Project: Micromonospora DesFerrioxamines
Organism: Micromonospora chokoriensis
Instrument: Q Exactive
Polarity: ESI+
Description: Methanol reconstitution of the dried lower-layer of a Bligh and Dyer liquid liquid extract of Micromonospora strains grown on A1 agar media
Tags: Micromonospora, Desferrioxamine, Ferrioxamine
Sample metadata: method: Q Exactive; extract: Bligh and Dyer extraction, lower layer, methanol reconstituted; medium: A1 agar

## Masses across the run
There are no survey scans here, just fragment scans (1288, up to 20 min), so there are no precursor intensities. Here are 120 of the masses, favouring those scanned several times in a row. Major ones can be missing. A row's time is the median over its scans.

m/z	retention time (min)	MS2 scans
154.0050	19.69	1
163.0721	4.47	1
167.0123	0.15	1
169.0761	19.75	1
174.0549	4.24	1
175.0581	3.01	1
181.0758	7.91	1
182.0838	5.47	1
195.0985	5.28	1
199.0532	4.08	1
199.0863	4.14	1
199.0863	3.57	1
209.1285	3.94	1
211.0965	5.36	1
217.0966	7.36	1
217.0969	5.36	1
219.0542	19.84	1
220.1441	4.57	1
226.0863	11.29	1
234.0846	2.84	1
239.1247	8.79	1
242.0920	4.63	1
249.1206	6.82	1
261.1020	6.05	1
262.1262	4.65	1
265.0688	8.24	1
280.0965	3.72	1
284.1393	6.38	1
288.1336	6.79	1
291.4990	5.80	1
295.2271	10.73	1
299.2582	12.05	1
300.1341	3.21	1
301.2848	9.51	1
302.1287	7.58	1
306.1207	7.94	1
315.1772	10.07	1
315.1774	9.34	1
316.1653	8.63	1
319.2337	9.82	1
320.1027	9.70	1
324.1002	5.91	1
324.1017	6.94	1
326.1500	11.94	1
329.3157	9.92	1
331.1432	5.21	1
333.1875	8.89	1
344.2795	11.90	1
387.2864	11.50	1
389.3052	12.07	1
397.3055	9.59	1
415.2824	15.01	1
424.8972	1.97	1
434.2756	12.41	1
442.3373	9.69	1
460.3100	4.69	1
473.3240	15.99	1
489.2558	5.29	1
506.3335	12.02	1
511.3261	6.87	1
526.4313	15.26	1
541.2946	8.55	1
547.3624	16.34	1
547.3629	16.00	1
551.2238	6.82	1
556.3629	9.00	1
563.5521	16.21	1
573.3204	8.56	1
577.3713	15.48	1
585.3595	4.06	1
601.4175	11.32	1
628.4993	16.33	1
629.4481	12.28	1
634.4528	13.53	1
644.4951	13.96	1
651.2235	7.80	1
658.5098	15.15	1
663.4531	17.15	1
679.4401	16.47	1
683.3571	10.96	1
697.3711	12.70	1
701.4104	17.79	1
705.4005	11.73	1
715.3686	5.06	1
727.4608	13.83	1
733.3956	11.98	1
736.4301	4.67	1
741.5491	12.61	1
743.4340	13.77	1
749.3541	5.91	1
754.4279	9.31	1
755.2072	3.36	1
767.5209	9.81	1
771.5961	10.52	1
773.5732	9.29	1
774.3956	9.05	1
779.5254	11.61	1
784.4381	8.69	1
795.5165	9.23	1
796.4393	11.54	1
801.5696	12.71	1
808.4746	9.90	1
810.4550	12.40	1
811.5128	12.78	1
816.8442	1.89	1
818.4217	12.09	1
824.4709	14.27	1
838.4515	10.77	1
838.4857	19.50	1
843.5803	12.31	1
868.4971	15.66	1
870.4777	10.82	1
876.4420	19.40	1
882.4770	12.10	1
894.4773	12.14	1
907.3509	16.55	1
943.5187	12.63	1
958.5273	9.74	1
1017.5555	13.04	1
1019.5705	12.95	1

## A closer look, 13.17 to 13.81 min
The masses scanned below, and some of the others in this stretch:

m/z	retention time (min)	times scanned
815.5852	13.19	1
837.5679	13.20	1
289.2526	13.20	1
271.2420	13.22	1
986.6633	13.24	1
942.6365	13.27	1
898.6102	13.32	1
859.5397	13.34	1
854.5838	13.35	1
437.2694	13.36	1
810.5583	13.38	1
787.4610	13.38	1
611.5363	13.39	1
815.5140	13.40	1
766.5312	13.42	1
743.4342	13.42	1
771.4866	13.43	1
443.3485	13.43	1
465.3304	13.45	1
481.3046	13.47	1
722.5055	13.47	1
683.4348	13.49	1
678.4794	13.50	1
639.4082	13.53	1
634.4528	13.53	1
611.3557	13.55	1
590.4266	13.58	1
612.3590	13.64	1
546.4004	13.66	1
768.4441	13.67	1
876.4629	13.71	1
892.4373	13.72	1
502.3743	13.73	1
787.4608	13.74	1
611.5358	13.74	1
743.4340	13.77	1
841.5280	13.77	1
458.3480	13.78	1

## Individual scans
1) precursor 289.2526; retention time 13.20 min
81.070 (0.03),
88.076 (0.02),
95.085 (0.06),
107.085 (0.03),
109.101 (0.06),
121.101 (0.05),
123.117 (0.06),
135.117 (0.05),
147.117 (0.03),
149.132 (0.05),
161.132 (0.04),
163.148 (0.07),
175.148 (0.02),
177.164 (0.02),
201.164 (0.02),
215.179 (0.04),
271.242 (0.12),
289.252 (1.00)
Fragment formulas: 271.242 C20H31+, 163.148 C12H19+, 123.117 C9H15+, 109.101 C8H13+. Ion formula C20H33O+; adduct and structure open.

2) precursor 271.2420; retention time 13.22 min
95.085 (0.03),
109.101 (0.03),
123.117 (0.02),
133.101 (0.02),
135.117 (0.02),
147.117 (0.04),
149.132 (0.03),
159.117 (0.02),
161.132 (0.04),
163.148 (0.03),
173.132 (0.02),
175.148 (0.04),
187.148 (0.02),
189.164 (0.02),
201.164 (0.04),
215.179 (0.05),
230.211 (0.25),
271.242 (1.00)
Precursor loses C4H8 to 215.179. Ion formula C20H31+; adduct and structure open.

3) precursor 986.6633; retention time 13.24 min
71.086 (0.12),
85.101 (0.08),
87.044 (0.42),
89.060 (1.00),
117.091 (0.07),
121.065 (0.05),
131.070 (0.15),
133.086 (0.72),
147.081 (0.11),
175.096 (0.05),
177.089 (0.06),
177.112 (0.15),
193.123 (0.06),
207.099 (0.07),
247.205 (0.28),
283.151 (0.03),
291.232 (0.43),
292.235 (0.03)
Fragment formulas: 291.232 C19H31O2+, 247.205 C17H27O+, 133.086 C6H13O3+, 131.070 C6H11O3+, 89.060 C4H9O2+, 87.044 C4H7O2+. [M+NH4]+ of C49H92O18; best candidate, uncertain: CCCCCCCCCc1ccc(OCCOCCOCCOCCOCCOCCOCCOCCOCCOCCOCCOCCOCCOCCOCCOCCOCCO)cc1.
Structure candidates for C49H92O18 [M+NH4]+, most likely first: CCCCCCCCCc1ccc(OCCOCCOCCOCCOCCOCCOCCOCCOCCOCCOCCOCCOCCOCCOCCOCCOCCO)cc1 (59%); other (41%)

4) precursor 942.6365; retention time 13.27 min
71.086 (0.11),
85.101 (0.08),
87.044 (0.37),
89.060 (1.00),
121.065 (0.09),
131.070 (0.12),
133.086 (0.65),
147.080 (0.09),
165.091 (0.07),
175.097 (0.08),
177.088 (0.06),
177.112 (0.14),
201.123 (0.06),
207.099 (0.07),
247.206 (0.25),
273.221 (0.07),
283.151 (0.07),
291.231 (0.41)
[M+NH4]+ of C47H88O17; a weak lead is CCCCCCCCCc1ccc(OCCOCCOCCOCCOCCOCCOCCOCCOCCOCCOCCOCCOCCOCCOCCOCCO)cc1 or something close to it.
Structure candidates for C47H88O17 [M+NH4]+, most likely first: CCCCCCCCCc1ccc(OCCOCCOCCOCCOCCOCCOCCOCCOCCOCCOCCOCCOCCOCCOCCOCCO)cc1 (37%); CCCCCCC(C)(C)c1ccc(OCCOCCOCCOCCOCCOCCOCCOCCOCCOCCOCCOCCOCCOCCOCCOCCO)cc1 (7%); CCCCCC(C)(CC)c1ccc(OCCOCCOCCOCCOCCOCCOCCOCCOCCOCCOCCOCCOCCOCCOCCOCCO)cc1 (6%); CCCC(C)(CC(C)C)c1ccc(OCCOCCOCCOCCOCCOCCOCCOCCOCCOCCOCCOCCOCCOCCOCCOCCO)cc1 (6%); other (44%)

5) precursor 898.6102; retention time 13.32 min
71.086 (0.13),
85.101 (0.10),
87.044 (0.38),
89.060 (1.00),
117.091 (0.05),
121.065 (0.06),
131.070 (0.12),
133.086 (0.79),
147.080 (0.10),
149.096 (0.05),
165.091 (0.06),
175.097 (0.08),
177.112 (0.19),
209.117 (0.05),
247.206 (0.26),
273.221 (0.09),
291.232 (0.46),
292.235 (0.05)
[M+NH4]+ of C45H84O16; a weak lead is CCCCCCCCCc1ccc(OCCOCCOCCOCCOCCOCCOCCOCCOCCOCCOCCOCCOCCOCCOCCO)cc1 or something close to it.
Structure candidates for C45H84O16 [M+NH4]+, most likely first: CCCCCCCCCc1ccc(OCCOCCOCCOCCOCCOCCOCCOCCOCCOCCOCCOCCOCCOCCOCCO)cc1 (39%); CCC(C)CCC(CC)c1ccc(OCCOCCOCCOCCOCCOCCOCCOCCOCCOCCOCCOCCOCCOCCOCCO)cc1 (4%); other (57%)

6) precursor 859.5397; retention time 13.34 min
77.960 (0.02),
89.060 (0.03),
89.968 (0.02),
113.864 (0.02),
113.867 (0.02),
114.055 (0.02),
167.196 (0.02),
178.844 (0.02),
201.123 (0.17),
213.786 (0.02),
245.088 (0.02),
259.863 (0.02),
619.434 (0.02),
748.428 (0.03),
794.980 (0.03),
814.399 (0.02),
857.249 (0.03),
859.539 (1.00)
Ion formula C43H80NaO15+; adduct and structure open. This ion alone may not settle the call.

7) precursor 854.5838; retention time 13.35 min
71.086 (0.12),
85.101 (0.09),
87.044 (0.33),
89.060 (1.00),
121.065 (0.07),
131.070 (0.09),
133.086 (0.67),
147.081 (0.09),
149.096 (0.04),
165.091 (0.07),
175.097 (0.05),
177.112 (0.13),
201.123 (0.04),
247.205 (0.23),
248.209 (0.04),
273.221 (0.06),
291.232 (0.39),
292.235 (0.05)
[M+NH4]+ of C43H80O15; a weak lead is CCCCCCCCCc1ccc(OCCOCCOCCOCCOCCOCCOCCOCCOCCOCCOCCOCCOCCOCCO)cc1 or something close to it.
Structure candidates for C43H80O15 [M+NH4]+, most likely first: CCCCCCCCCc1ccc(OCCOCCOCCOCCOCCOCCOCCOCCOCCOCCOCCOCCOCCOCCO)cc1 (33%); CCC(C)CCC(CC)c1ccc(OCCOCCOCCOCCOCCOCCOCCOCCOCCOCCOCCOCCOCCOCCO)cc1 (6%); CCCCCCC(C)(C)c1ccc(OCCOCCOCCOCCOCCOCCOCCOCCOCCOCCOCCOCCOCCOCCO)cc1 (4%); other (57%)

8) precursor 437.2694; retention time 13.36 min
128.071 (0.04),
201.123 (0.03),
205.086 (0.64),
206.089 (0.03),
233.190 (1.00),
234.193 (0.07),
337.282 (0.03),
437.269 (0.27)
Peaks explained: 233.190 C16H25O+, 205.086 C12H13O3+. Ion formula C28H37O4+; adduct and structure open.

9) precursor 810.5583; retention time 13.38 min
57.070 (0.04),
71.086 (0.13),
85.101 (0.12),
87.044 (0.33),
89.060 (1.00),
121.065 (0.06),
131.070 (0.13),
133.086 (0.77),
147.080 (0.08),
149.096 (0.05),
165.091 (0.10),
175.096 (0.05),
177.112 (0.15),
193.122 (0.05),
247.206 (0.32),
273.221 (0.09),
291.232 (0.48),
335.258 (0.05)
[M+NH4]+ of C41H76O14; a weak lead is CCCCCCCCCc1ccc(OCCOCCOCCOCCOCCOCCOCCOCCOCCOCCOCCOCCOCCO)cc1 or something close to it.
Structure candidates for C41H76O14 [M+NH4]+, most likely first: CCCCCCCCCc1ccc(OCCOCCOCCOCCOCCOCCOCCOCCOCCOCCOCCOCCOCCO)cc1 (23%); CCCCCCC(C)(C)c1ccc(OCCOCCOCCOCCOCCOCCOCCOCCOCCOCCOCCOCCOCCO)cc1 (5%); CCC(C)CCC(CC)c1ccc(OCCOCCOCCOCCOCCOCCOCCOCCOCCOCCOCCOCCOCCO)cc1 (5%); CCCCCC(C)(CC)c1ccc(OCCOCCOCCOCCOCCOCCOCCOCCOCCOCCOCCOCCOCCO)cc1 (3%); other (64%)

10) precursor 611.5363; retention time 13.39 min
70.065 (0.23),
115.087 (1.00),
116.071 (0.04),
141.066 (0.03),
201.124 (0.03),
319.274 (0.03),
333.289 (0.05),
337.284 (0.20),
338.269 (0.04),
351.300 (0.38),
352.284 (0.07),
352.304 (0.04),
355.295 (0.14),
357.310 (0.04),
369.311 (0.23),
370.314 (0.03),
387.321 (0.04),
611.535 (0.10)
Ion C36H71N2O5+, likely [M+H]+ of C36H70N2O5; structure open. Likely class: Carboxylic acids and derivatives.
Structure candidates for C36H70N2O5 [M+H]+, most likely first: CCCCCCCCCCCCCC(CC(=O)NC(CCCN)C(=O)O)OC(=O)CCCCCCCCCCCC(C)C (in silico) (8%); CCCCCCCCCCCCCCC(=O)OC(CCCCCCCCCCCCC)CC(=O)NC(CCCN)C(=O)O (in silico) (3%); CC(C)CCCCCCCCCCCC(=O)OC(CCCCCCCCCCC(C)C)CC(=O)NC(CCCN)C(=O)O (in silico) (3%); other (86%)

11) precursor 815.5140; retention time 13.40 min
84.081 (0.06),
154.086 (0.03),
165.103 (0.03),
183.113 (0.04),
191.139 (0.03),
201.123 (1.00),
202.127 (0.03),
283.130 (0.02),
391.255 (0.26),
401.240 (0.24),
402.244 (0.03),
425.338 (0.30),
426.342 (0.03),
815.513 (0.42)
Appears at about the same time as scan 9, and the two masses fit one molecule, C41H76O14, as [M+NH4]+ there and [M+Na]+ here. So this ion is probably C41H76NaO14+.

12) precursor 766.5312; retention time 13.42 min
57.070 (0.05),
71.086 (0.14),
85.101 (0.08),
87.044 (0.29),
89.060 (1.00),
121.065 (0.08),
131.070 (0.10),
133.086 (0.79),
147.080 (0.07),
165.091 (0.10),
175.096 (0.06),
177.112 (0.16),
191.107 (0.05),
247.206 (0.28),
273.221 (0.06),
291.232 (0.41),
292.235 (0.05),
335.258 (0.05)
[M+NH4]+ of C39H72O13; a weak lead is CCCCCCCCCc1ccc(OCCOCCOCCOCCOCCOCCOCCOCCOCCOCCOCCOCCO)cc1 or something close to it.
Structure candidates for C39H72O13 [M+NH4]+, most likely first: CCCCCCCCCc1ccc(OCCOCCOCCOCCOCCOCCOCCOCCOCCOCCOCCOCCO)cc1 (33%); CCCCCCC(C)(C)c1ccc(OCCOCCOCCOCCOCCOCCOCCOCCOCCOCCOCCOCCO)cc1 (4%); other (63%)

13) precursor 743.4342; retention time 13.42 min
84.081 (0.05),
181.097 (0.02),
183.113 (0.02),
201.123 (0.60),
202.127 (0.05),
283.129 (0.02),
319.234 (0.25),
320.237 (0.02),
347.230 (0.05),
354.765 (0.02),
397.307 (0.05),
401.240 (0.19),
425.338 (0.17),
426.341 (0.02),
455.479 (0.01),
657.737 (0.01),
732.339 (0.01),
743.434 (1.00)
Ion formula probably C37H68KO12+. This ion alone may not settle the call.

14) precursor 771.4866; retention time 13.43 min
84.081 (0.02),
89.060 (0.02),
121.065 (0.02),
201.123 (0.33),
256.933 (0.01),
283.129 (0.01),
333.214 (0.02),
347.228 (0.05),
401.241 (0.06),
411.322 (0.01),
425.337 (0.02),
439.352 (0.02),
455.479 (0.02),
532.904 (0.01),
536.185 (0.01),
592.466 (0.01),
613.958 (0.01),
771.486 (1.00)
Elutes with scan 12, and the two masses fit one molecule, C39H72O13, as [M+NH4]+ there and [M+Na]+ here. So this ion is probably C39H72NaO13+.

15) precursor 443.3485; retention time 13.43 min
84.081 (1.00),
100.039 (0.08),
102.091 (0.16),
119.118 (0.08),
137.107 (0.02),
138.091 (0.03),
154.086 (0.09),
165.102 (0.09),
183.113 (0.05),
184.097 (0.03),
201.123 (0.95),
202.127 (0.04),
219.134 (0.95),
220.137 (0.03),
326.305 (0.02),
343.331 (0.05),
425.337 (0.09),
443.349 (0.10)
Peaks explained: 219.134 C9H19N2O4+, 201.123 C9H17N2O3+, 102.091 C5H12NO+, 84.081 C5H10N+. Ion C24H47N2O5+, likely [M+H]+ of C24H46N2O5; structure open.

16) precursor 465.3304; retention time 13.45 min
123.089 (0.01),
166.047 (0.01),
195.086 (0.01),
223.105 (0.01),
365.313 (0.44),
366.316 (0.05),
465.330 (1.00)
Comes out with scan 15, and together they fit one molecule, C24H46N2O5, as [M+H]+ there and [M+Na]+ here. So this ion is probably C24H46N2NaO5+.

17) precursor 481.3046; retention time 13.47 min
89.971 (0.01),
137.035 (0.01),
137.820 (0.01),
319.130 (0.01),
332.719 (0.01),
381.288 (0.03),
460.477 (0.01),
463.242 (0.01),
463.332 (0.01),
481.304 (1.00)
Appears at about the same time as scan 15, and the two masses fit one molecule, C24H46N2O5, as [M+H]+ there and [M+K]+ here. That would make the ion C24H46KN2O5+.

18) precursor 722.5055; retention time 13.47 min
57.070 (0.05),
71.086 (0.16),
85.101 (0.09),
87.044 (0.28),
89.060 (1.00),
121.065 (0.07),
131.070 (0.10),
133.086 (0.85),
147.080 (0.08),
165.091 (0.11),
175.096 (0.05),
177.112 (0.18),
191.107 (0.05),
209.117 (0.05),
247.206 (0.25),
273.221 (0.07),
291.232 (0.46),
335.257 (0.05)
Fragments: 291.232 C19H31O2+, 133.086 C6H13O3+, 89.060 C4H9O2+. [M+NH4]+ of C37H68O12; a weak lead is CCCCCCCCCc1ccc(OCCOCCOCCOCCOCCOCCOCCOCCOCCOCCOCCO)cc1 or something close to it. Likely class: Phenol ethers.
Structure candidates for C37H68O12 [M+NH4]+, most likely first: CCCCCCCCCc1ccc(OCCOCCOCCOCCOCCOCCOCCOCCOCCOCCOCCO)cc1 (37%); CCCCCCC(C)(C)c1ccc(OCCOCCOCCOCCOCCOCCOCCOCCOCCOCCOCCO)cc1 (11%); CCC(C)CCC(CC)c1ccc(OCCOCCOCCOCCOCCOCCOCCOCCOCCOCCOCCO)cc1 (6%); other (46%)

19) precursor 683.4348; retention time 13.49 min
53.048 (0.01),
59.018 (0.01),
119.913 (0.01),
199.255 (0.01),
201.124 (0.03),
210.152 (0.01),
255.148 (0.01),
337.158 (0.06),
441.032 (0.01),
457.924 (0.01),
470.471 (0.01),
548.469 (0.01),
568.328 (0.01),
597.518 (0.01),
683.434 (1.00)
Ion formula C35H64NaO11+; adduct and structure open. This ion alone may not settle the call.

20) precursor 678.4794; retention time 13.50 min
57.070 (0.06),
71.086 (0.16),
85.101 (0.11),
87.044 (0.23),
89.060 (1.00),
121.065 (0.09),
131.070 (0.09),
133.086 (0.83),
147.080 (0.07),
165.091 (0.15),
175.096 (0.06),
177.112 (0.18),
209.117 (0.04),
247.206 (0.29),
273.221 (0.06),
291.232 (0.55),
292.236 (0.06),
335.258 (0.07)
[M+NH4]+ of C35H64O11; a weak lead is CCCCCCCCCc1ccc(OCCOCCOCCOCCOCCOCCOCCOCCOCCOCCO)cc1 or something close to it.
Structure candidates for C35H64O11 [M+NH4]+, most likely first: CCCCCCCCCc1ccc(OCCOCCOCCOCCOCCOCCOCCOCCOCCOCCO)cc1 (18%); CCCCCCC(C)(C)c1ccc(OCCOCCOCCOCCOCCOCCOCCOCCOCCOCCO)cc1 (14%); CC(C)CC(C)CC(C)c1ccc(OCCOCCOCCOCCOCCOCCOCCOCCOCCOCCO)cc1 (6%); other (62%)

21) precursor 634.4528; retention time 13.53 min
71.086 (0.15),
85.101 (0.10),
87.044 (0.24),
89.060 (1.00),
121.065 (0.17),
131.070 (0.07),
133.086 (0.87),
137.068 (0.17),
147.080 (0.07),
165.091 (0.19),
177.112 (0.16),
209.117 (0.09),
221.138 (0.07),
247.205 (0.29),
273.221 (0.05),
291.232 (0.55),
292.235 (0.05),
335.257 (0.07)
C33H60O10, seen as [M+NH4]+. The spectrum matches Nonoxynol-9, CCCCCCCCCc1ccc(OCCOCCOCCOCCOCCOCCOCCOCCOCCO)cc1 (MSI level 2).

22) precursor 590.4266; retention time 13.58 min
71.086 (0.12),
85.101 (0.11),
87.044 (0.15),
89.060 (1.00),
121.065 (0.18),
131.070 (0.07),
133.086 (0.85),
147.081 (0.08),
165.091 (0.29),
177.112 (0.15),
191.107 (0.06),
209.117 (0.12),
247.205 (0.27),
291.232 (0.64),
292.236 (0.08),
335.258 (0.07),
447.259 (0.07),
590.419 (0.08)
[M+NH4]+ of C31H56O9; a weak lead is CCCCCCCCCc1ccc(OCCOCCOCCOCCOCCOCCOCCOCCO)cc1 or something close to it.
Structure candidates for C31H56O9 [M+NH4]+, most likely first: CCCCCCCCCc1ccc(OCCOCCOCCOCCOCCOCCOCCOCCO)cc1 (30%); CCCCCCC(C)(C)c1ccc(OCCOCCOCCOCCOCCOCCOCCOCCO)cc1 (20%); other (50%)

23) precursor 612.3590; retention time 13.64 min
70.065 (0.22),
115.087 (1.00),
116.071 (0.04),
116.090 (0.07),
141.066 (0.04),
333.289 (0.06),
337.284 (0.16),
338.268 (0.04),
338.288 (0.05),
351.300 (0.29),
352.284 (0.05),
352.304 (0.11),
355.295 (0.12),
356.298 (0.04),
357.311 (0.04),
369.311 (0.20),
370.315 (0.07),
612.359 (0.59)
Low-mass fragments fit 115.087 C5H11N2O+, 70.065 C4H8N+. Possible markers: 70.065 (proline immonium).

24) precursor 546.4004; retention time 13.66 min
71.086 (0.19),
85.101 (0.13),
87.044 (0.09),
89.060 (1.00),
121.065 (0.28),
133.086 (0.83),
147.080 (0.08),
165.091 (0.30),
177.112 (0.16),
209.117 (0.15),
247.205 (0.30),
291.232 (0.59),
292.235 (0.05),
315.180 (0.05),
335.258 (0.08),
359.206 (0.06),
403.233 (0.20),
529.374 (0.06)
Fragment formulas: 291.232 C19H31O2+, 247.205 C17H27O+, 165.091 C10H13O2+. [M+NH4]+ of C29H52O8; a weak lead is CCCCCCCCCc1ccc(OCCOCCOCCOCCOCCOCCOCCO)cc1 or something close to it.
Structure candidates for C29H52O8 [M+NH4]+, most likely first: CCCCCCCCCc1ccc(OCCOCCOCCOCCOCCOCCOCCO)cc1 (22%); CCCCCCC(C)(C)c1ccc(OCCOCCOCCOCCOCCOCCOCCO)cc1 (18%); other (60%)

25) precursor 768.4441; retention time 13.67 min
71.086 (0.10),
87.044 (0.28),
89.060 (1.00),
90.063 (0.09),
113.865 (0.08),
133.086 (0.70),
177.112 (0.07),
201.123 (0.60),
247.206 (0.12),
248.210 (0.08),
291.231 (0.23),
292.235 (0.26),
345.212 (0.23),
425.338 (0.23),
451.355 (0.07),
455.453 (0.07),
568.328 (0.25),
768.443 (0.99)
Low-mass fragments fit 89.060 C4H9O2+, 87.044 C4H7O2+, 71.086 C5H11+. Possible markers: 89.060 (polyethylene glycol unit).

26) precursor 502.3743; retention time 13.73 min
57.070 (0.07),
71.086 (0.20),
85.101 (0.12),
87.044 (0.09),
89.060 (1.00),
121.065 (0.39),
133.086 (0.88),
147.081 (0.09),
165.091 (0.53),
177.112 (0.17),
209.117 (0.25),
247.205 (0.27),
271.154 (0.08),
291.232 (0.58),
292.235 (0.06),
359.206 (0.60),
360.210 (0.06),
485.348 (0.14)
Precursor loses NH3 to 485.348. Assigned ions: 359.206 C18H31O7+, 247.205 C17H27O+, 209.117 C12H17O3+, 165.091 C10H13O2+, 121.065 C8H9O+, 71.086 C5H11+. Ion C27H52NO7+, likely [M+NH4]+ of C27H48O7; structure open.
Structure candidates for C27H48O7 [M+NH4]+, most likely first: CCCCCCC(C)(C)c1ccc(OCCOCCOCCOCCOCCOCCO)cc1 (21%); CCCCCCCCCc1ccc(OCCOCCOCCOCCOCCOCCO)cc1 (14%); other (65%)

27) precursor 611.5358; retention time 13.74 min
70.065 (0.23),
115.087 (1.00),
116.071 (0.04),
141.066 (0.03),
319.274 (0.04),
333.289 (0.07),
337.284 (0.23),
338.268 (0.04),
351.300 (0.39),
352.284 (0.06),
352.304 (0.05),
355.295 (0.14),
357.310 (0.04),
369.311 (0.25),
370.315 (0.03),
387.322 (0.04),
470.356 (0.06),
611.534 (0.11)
Ion C36H71N2O5+, likely [M+H]+ of C36H70N2O5; structure open.
Structure candidates for C36H70N2O5 [M+H]+, most likely first: CCCCCCCCCCCCCC(CC(=O)NC(CCCN)C(=O)O)OC(=O)CCCCCCCCCCCC(C)C (in silico) (8%); CCCCCCCCCCCCCCC(=O)OC(CCCCCCCCCCCCC)CC(=O)NC(CCCN)C(=O)O (in silico) (3%); CC(C)CCCCCCCCCCCC(=O)OC(CCCCCCCCCCC(C)C)CC(=O)NC(CCCN)C(=O)O (in silico) (3%); other (86%)

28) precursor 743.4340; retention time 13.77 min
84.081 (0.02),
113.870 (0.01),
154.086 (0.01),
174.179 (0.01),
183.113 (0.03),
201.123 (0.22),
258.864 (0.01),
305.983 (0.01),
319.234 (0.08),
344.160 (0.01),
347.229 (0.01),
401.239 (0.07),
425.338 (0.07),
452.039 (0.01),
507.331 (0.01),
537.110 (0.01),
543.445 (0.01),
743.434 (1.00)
Ion formula probably C38H59N6O9+.

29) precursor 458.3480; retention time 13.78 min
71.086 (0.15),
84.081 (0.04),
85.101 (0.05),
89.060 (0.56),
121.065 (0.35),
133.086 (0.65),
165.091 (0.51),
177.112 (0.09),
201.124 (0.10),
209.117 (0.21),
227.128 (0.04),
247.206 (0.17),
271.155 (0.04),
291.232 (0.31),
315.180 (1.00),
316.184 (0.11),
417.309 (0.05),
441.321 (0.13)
Precursor loses NH3 to 441.321. Fragments: 315.180 C16H27O6+, 165.091 C10H13O2+. Ion C25H48NO6+, likely [M+NH4]+ of C25H44O6; structure open.
Structure candidates for C25H44O6 [M+NH4]+, most likely first: CCCCCCC(C)(C)c1ccc(OCCOCCOCCOCCOCCO)cc1 (28%); CCCCCCCCCc1ccc(OCCOCCOCCOCCOCCO)cc1 (14%); other (58%)

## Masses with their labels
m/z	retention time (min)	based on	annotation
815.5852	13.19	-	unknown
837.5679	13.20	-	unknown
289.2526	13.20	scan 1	C20H33O+
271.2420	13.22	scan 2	C20H31+
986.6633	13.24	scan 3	tentatively CCCCCCCCCc1ccc(OCCOCCOCCOCCOCCOCCOCCOCCOCCOCCOCCOCCOCCOCCOCCOCCOCCO)cc1, C49H92O18 [M+NH4]+, usually a lab contaminant
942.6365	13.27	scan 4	tentatively CCCCCCCCCc1ccc(OCCOCCOCCOCCOCCOCCOCCOCCOCCOCCOCCOCCOCCOCCOCCOCCO)cc1 or an isomer, C47H88O17 [M+NH4]+, usually a lab contaminant
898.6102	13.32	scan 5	tentatively CCCCCCCCCc1ccc(OCCOCCOCCOCCOCCOCCOCCOCCOCCOCCOCCOCCOCCOCCOCCO)cc1 or an isomer, C45H84O16 [M+NH4]+, usually a lab contaminant
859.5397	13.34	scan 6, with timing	probably [M+Na]+ of the molecule that gives 854.5838 (C43H80O15), usually a lab contaminant
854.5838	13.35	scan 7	tentatively CCCCCCCCCc1ccc(OCCOCCOCCOCCOCCOCCOCCOCCOCCOCCOCCOCCOCCOCCO)cc1 or an isomer, C43H80O15 [M+NH4]+, usually a lab contaminant
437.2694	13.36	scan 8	C28H37O4+
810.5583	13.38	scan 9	tentatively CCCCCCCCCc1ccc(OCCOCCOCCOCCOCCOCCOCCOCCOCCOCCOCCOCCOCCO)cc1 or an isomer, C41H76O14 [M+NH4]+, usually a lab contaminant
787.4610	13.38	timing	probably [M+K]+ of the molecule that gives 766.5312 (C39H72O13), usually a lab contaminant
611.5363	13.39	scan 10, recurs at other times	probably C36H70N2O5 [M+H]+ (perhaps background, or a peak's tail)
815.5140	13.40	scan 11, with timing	probably [M+Na]+ of the molecule that gives 810.5583 (C41H76O14), usually a lab contaminant
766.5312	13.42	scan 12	tentatively CCCCCCCCCc1ccc(OCCOCCOCCOCCOCCOCCOCCOCCOCCOCCOCCOCCO)cc1 or an isomer, C39H72O13 [M+NH4]+, usually a lab contaminant
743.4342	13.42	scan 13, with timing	probably [M+K]+ of the molecule that gives 722.5055 (C37H68O12), usually a lab contaminant
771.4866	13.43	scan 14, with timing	probably [M+Na]+ of the molecule that gives 766.5312 (C39H72O13), usually a lab contaminant
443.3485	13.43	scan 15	probably C24H46N2O5 [M+H]+
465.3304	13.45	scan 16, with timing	probably [M+Na]+ of the molecule that gives 443.3485 (C24H46N2O5)
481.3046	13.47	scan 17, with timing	probably [M+K]+ of the molecule that gives 443.3485 (C24H46N2O5)
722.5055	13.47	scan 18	tentatively CCCCCCCCCc1ccc(OCCOCCOCCOCCOCCOCCOCCOCCOCCOCCOCCO)cc1 or an isomer, C37H68O12 [M+NH4]+, usually a lab contaminant
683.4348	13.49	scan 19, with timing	probably [M+Na]+ of the molecule that gives 678.4794 (C35H64O11), usually a lab contaminant
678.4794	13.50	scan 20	tentatively CCCCCCCCCc1ccc(OCCOCCOCCOCCOCCOCCOCCOCCOCCOCCO)cc1 or an isomer, C35H64O11 [M+NH4]+, usually a lab contaminant
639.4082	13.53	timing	probably [M+Na]+ of the molecule that gives 634.4528 (putatively Nonoxynol-9), usually a lab contaminant
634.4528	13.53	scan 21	putatively Nonoxynol-9, C33H60O10 [M+NH4]+, usually a lab contaminant
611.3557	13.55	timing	probably [M+K]+ of the molecule that gives 590.4266 (tentatively CCCCCCCCCc1ccc(OCCOCCOCCOCCOCCOCCOCCOCCO)cc1 or an isomer), usually a lab contaminant
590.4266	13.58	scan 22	tentatively CCCCCCCCCc1ccc(OCCOCCOCCOCCOCCOCCOCCOCCO)cc1 or an isomer, C31H56O9 [M+NH4]+, usually a lab contaminant
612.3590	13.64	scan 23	unknown
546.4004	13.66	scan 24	tentatively CCCCCCCCCc1ccc(OCCOCCOCCOCCOCCOCCOCCO)cc1 or an isomer, C29H52O8 [M+NH4]+, usually a lab contaminant
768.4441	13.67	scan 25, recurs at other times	unknown (perhaps background, or a peak's tail)
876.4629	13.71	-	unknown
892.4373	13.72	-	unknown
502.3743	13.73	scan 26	probably C27H48O7 [M+NH4]+, in a PEG-type series, so probably a contaminant
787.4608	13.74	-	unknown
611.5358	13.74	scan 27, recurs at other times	probably C36H70N2O5 [M+H]+ (perhaps background, or a peak's tail)
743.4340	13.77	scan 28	tentatively C38H59N6O9+
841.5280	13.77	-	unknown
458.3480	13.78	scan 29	probably C25H44O6 [M+NH4]+, in a PEG-type series, so probably a contaminant

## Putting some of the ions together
- At 13.35 min, 2 masses probably come from one molecule, tentatively CCCCCCCCCc1ccc(OCCOCCOCCOCCOCCOCCOCCOCCOCCOCCOCCOCCOCCOCCO)cc1 or an isomer (C43H80O15), usually a lab contaminant: 854.5838 [M+NH4]+ and 859.5397 [M+Na]+.
- At 13.38 min, 2 masses probably come from one molecule, tentatively CCCCCCCCCc1ccc(OCCOCCOCCOCCOCCOCCOCCOCCOCCOCCOCCOCCOCCO)cc1 or an isomer (C41H76O14), usually a lab contaminant: 810.5583 [M+NH4]+ and 815.5140 [M+Na]+.
- At 13.42 min, 3 masses probably come from one molecule, tentatively CCCCCCCCCc1ccc(OCCOCCOCCOCCOCCOCCOCCOCCOCCOCCOCCOCCO)cc1 or an isomer (C39H72O13), usually a lab contaminant: 766.5312 [M+NH4]+, 771.4866 [M+Na]+ and 787.4610 [M+K]+.
- At 13.43 min, 3 masses probably come from one molecule, C24H46N2O5: 443.3485 [M+H]+, 465.3304 [M+Na]+ and 481.3046 [M+K]+.
- At 13.47 min, 2 masses probably come from one molecule, tentatively CCCCCCCCCc1ccc(OCCOCCOCCOCCOCCOCCOCCOCCOCCOCCOCCO)cc1 or an isomer (C37H68O12), usually a lab contaminant: 722.5055 [M+NH4]+ and 743.4342 [M+K]+.
- At 13.50 min, 2 masses probably come from one molecule, tentatively CCCCCCCCCc1ccc(OCCOCCOCCOCCOCCOCCOCCOCCOCCOCCO)cc1 or an isomer (C35H64O11), usually a lab contaminant: 678.4794 [M+NH4]+ and 683.4348 [M+Na]+.
- At 13.53 min, 2 masses probably come from one molecule, putatively Nonoxynol-9 (C33H60O10), usually a lab contaminant: 634.4528 [M+NH4]+ and 639.4082 [M+Na]+.
- At 13.58 min, 2 masses probably come from one molecule, tentatively CCCCCCCCCc1ccc(OCCOCCOCCOCCOCCOCCOCCOCCO)cc1 or an isomer (C31H56O9), usually a lab contaminant: 590.4266 [M+NH4]+ and 611.3557 [M+K]+.